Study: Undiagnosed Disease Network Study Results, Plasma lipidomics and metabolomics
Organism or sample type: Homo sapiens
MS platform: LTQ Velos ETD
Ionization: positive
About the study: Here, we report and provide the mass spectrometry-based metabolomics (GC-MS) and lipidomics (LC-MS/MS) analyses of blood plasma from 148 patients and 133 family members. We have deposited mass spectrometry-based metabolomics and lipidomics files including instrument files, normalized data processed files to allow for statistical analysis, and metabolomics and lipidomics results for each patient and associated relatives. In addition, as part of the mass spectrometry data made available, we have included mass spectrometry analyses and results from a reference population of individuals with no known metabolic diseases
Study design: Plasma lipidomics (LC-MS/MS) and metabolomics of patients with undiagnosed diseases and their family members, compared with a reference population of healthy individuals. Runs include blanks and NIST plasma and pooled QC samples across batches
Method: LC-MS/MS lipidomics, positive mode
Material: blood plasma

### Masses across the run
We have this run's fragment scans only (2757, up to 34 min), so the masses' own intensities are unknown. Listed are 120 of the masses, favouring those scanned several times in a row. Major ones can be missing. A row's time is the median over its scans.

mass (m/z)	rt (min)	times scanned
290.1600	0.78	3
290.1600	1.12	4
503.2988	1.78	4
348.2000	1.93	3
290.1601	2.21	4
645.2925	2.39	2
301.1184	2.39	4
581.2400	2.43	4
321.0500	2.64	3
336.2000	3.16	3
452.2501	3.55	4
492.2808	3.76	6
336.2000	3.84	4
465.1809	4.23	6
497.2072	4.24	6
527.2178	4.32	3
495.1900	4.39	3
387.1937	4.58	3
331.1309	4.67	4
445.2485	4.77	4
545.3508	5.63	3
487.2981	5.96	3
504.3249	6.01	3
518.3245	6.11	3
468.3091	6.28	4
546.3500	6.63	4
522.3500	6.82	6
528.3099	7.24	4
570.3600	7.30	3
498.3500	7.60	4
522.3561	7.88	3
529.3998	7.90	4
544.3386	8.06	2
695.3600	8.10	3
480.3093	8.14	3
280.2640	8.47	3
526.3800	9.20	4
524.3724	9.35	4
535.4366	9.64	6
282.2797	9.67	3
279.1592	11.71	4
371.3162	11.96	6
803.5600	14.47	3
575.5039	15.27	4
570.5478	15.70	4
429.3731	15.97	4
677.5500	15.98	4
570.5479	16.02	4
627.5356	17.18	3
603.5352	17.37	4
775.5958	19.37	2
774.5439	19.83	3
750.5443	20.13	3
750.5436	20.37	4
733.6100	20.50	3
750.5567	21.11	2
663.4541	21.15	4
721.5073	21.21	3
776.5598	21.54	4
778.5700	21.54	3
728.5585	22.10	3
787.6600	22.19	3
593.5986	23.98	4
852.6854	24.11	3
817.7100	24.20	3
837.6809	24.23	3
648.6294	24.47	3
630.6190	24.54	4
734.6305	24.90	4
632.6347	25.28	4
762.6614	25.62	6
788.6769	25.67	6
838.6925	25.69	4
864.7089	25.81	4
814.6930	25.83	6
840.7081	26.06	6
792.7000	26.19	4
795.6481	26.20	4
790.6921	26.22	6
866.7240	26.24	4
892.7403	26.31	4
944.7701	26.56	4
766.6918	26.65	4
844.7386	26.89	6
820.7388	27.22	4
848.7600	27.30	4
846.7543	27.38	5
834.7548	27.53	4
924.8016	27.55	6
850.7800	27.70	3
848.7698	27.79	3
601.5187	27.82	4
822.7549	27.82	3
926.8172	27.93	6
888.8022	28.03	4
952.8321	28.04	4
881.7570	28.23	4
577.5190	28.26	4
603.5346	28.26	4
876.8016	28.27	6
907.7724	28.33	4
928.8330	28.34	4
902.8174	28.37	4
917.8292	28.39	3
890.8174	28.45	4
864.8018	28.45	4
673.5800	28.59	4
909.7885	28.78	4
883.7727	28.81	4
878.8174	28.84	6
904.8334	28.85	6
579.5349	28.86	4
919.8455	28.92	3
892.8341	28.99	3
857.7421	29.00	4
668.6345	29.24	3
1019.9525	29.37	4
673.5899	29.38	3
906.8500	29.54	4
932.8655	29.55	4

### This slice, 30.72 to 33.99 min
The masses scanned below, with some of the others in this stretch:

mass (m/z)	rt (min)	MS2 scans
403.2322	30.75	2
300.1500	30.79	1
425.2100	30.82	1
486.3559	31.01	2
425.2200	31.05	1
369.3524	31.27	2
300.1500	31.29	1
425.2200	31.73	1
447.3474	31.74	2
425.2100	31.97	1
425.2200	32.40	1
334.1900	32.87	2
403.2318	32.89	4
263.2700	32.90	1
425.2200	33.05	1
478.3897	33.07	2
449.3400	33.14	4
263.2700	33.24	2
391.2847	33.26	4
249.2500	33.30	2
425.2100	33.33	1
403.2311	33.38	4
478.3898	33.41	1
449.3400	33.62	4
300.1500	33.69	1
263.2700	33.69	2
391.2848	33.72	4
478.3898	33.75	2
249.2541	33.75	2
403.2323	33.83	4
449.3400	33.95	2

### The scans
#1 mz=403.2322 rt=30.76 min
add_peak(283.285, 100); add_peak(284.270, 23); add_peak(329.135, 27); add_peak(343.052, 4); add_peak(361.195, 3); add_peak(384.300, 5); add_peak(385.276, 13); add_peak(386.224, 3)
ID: Tentative composition C20H35O8+. This scan alone may not settle the call. Much of the strong signal is not assigned to this ion.

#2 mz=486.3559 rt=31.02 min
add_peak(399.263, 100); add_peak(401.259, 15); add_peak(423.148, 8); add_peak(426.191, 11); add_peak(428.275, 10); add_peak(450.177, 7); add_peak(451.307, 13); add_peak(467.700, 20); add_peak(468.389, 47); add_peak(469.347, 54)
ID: Tentative composition C30H48NO4+. This scan alone may not settle the call.

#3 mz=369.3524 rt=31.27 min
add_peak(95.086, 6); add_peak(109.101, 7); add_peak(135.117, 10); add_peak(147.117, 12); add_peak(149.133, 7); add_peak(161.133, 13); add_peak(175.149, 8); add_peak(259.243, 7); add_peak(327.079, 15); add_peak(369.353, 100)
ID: [M+H-H2O]+ of C27H46O; best candidate, uncertain: Cholesterol, CC(C)CCCC(C)C1CCC2C3CC=C4CC(O)CCC4(C)C3CCC12C. (p = 0.60). Likely class: Steroids and steroid derivatives.
Assigned peaks:
  m/z 369.353 C27H45+ (precursor)
  m/z 259.243 C19H31+ (loss of C8H14)
  m/z 175.149 C13H19+ (loss of C14H26)
  m/z 161.133 C12H17+
  m/z 149.133 C11H17+
  m/z 147.117 C11H15+
  m/z 135.117 C10H15+
  m/z 109.101 C8H13+
  m/z 95.086 C7H11+
Ranked candidates for C27H46O [M+H-H2O]+:
  60% Cholesterol, CC(C)CCCC(C)C1CCC2C3CC=C4CC(O)CCC4(C)C3CCC12C
  40% other

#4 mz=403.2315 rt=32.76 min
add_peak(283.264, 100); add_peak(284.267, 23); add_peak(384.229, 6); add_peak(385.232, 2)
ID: Tentative composition C20H35O8+. This scan alone may not settle the call. (p = 0.61)

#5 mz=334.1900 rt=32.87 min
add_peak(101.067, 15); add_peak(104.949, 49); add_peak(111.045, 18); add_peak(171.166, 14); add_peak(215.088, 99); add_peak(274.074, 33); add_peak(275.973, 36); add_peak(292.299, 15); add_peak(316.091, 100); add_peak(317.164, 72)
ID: Neutral losses: NH3 to 317.164. Small ions: 111.045 C6H7O2+. No formula scored well. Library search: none.

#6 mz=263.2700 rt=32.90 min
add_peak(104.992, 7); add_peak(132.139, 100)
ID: Tentative composition C14H35N2O2+. (p = 0.74).
Assigned peaks:
  m/z 132.139 C7H18NO+ (loss of C7H17NO)

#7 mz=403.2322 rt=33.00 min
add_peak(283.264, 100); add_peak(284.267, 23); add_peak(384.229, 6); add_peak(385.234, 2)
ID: Tentative composition C20H35O8+. (p = 0.55)

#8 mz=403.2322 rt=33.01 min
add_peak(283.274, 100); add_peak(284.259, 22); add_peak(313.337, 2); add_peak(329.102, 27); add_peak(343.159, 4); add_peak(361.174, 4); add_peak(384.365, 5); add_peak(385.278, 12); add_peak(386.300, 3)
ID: Tentative composition C20H35O8+. This scan alone may not settle the call. Much of the strong signal is not assigned to this ion.

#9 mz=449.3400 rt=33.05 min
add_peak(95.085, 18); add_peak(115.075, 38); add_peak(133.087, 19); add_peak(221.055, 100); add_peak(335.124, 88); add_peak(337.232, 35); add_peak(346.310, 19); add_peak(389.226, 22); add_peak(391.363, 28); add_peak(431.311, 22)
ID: Small ions: 133.087 C6H13O3+, 115.075 C6H11O2+, 95.085 C7H11+. No formula scored well. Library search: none.

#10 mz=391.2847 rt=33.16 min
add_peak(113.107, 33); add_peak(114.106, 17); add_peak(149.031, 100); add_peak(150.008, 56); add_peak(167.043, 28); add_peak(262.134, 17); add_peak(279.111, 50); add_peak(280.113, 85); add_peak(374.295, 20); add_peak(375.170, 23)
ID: The ion is C24H39O4+. This scan alone may not settle the call. Much of the strong signal is not assigned to this ion.

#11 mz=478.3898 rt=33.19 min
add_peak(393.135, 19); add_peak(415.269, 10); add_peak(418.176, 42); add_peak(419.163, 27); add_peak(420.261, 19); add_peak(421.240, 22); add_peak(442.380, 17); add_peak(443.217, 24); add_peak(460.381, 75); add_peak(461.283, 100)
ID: Tentative composition C29H52NO4+.

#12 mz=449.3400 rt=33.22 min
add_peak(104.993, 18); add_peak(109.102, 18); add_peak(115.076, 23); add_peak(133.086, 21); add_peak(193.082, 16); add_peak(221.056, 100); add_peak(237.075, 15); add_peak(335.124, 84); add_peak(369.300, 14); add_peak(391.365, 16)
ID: Small ions: 115.076 C6H11O2+, 109.102 C8H13+. No formula scored well. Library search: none.

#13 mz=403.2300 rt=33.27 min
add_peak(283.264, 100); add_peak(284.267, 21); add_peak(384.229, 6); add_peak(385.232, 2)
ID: Ranked ion formulas (unconfirmed): C24H35O3S+, score 0.36. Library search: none.

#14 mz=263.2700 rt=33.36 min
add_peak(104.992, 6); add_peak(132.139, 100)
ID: Tentative composition C14H35N2O2+. (p = 0.74).
Assigned peaks:
  m/z 132.139 C7H18NO+ (loss of C7H17NO)

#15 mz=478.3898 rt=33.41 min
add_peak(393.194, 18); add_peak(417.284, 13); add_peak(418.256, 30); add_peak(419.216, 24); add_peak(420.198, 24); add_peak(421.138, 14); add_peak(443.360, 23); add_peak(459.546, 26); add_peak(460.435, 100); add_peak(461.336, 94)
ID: Tentative composition C29H52NO4+. This scan alone may not settle the call. Much of the strong signal is not assigned to this ion.

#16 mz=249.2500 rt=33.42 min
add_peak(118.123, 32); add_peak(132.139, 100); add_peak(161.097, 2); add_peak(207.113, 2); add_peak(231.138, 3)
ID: No formula scored well. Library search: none.

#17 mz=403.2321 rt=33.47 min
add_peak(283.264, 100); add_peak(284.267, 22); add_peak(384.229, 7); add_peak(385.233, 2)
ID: Tentative composition C20H35O8+. (p = 0.55)

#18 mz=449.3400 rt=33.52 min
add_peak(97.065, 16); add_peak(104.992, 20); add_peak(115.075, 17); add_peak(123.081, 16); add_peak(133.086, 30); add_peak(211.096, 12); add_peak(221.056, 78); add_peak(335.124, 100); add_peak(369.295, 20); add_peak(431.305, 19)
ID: Tentative composition C26H45N2O4+. This scan alone may not settle the call.

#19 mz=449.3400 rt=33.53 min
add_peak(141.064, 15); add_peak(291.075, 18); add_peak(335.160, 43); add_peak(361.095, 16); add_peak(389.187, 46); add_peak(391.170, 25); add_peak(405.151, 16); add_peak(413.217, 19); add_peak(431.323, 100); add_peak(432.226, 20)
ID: Tentative composition C26H45N2O4+. This scan alone may not settle the call.

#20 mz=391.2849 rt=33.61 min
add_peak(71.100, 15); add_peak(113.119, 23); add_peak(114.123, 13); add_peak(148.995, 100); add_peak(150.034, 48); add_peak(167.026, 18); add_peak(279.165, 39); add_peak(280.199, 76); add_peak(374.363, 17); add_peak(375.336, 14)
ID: The ion is C24H39O4+. This scan alone may not settle the call. Much of the strong signal is not assigned to this ion.

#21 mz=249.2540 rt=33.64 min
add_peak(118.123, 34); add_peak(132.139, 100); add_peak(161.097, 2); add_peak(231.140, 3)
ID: Small ions: 132.139 C7H18NO+, 118.123 C6H16NO+. No formula scored well. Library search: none.

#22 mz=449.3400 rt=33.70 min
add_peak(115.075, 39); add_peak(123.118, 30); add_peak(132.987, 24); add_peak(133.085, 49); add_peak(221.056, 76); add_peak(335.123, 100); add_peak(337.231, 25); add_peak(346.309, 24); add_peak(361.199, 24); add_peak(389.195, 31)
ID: Small ions: 123.118 C9H15+, 115.075 C6H11O2+. No formula scored well. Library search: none.

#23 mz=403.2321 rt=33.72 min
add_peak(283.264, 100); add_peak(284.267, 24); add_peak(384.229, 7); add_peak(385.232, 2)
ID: Tentative composition C20H35O8+. (p = 0.54)

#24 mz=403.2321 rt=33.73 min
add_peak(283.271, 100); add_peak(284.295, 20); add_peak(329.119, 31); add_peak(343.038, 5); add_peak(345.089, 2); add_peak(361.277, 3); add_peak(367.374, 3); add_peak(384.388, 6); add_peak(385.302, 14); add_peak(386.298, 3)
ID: Tentative composition C20H35O8+. This scan alone may not settle the call. Much of the strong signal is not assigned to this ion.

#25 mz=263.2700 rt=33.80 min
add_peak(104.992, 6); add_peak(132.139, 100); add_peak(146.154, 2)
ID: Tentative composition C14H35N2O2+. (p = 0.74).
Assigned peaks:
  m/z 132.139 C7H18NO+ (loss of C7H17NO)

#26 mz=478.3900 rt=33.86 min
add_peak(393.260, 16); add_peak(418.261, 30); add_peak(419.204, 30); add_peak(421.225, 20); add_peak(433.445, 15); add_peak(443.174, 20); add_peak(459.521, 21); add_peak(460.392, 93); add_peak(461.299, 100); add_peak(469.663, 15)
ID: Tentative composition C29H52NO4+. This scan alone may not settle the call. Much of the strong signal is not assigned to this ion.

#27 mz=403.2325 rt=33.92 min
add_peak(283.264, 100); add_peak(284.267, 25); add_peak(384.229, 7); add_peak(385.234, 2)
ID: Tentative composition C20H35O8+. (p = 0.78)

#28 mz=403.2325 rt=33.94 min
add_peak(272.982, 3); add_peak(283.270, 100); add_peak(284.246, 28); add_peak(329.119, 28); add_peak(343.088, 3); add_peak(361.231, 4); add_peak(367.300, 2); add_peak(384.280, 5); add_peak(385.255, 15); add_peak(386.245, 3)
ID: Tentative composition C20H35O8+. This scan alone may not settle the call. Much of the strong signal is not assigned to this ion.

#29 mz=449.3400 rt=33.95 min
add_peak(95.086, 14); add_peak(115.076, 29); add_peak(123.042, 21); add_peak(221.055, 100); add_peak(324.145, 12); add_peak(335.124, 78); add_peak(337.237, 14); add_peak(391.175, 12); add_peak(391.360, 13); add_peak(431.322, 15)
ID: Small ions: 115.076 C6H11O2+, 95.086 C7H11+. No formula scored well. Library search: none.

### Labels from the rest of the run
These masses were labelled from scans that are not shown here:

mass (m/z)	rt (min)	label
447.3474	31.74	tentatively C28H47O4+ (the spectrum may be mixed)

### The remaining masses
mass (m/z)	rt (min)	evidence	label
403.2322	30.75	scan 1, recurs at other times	tentatively C20H35O8+ (the spectrum may be mixed) (perhaps background, or a peak's tail)
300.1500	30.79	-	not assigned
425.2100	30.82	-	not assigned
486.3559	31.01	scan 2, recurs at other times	tentatively C30H48NO4+ (perhaps background, or a peak's tail)
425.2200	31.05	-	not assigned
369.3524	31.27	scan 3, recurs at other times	tentatively Cholesterol, C27H46O [M+H-H2O]+ (perhaps background, or a peak's tail)
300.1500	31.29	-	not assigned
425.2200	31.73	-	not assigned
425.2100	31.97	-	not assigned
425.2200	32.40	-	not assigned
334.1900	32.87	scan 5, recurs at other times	not assigned (perhaps background, or a peak's tail)
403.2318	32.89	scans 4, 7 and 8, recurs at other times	tentatively C20H35O8+ (perhaps background, or a peak's tail)
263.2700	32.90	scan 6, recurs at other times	tentatively C14H35N2O2+ (perhaps background, or a peak's tail)
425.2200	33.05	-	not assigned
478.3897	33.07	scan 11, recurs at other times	tentatively C29H52NO4+ (perhaps background, or a peak's tail)
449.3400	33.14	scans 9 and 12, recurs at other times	not assigned (perhaps background, or a peak's tail)
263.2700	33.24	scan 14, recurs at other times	tentatively C14H35N2O2+ (perhaps background, or a peak's tail)
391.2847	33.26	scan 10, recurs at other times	probably C24H39O4+ (the spectrum may be mixed) (perhaps background, or a peak's tail)
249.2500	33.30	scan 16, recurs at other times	not assigned (perhaps background, or a peak's tail)
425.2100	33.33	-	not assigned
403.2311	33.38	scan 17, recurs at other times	tentatively C20H35O8+ (perhaps background, or a peak's tail)
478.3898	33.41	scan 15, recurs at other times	tentatively C29H52NO4+ (the spectrum may be mixed) (perhaps background, or a peak's tail)
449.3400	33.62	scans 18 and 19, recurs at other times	tentatively C26H45N2O4+ (perhaps background, or a peak's tail)
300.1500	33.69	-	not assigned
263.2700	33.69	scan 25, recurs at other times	tentatively C14H35N2O2+ (perhaps background, or a peak's tail)
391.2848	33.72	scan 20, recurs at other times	probably C24H39O4+ (the spectrum may be mixed) (perhaps background, or a peak's tail)
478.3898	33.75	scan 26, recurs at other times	tentatively C29H52NO4+ (the spectrum may be mixed) (perhaps background, or a peak's tail)
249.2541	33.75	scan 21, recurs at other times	not assigned (perhaps background, or a peak's tail)
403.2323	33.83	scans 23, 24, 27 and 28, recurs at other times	tentatively C20H35O8+ (perhaps background, or a peak's tail)
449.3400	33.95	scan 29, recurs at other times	not assigned (perhaps background, or a peak's tail)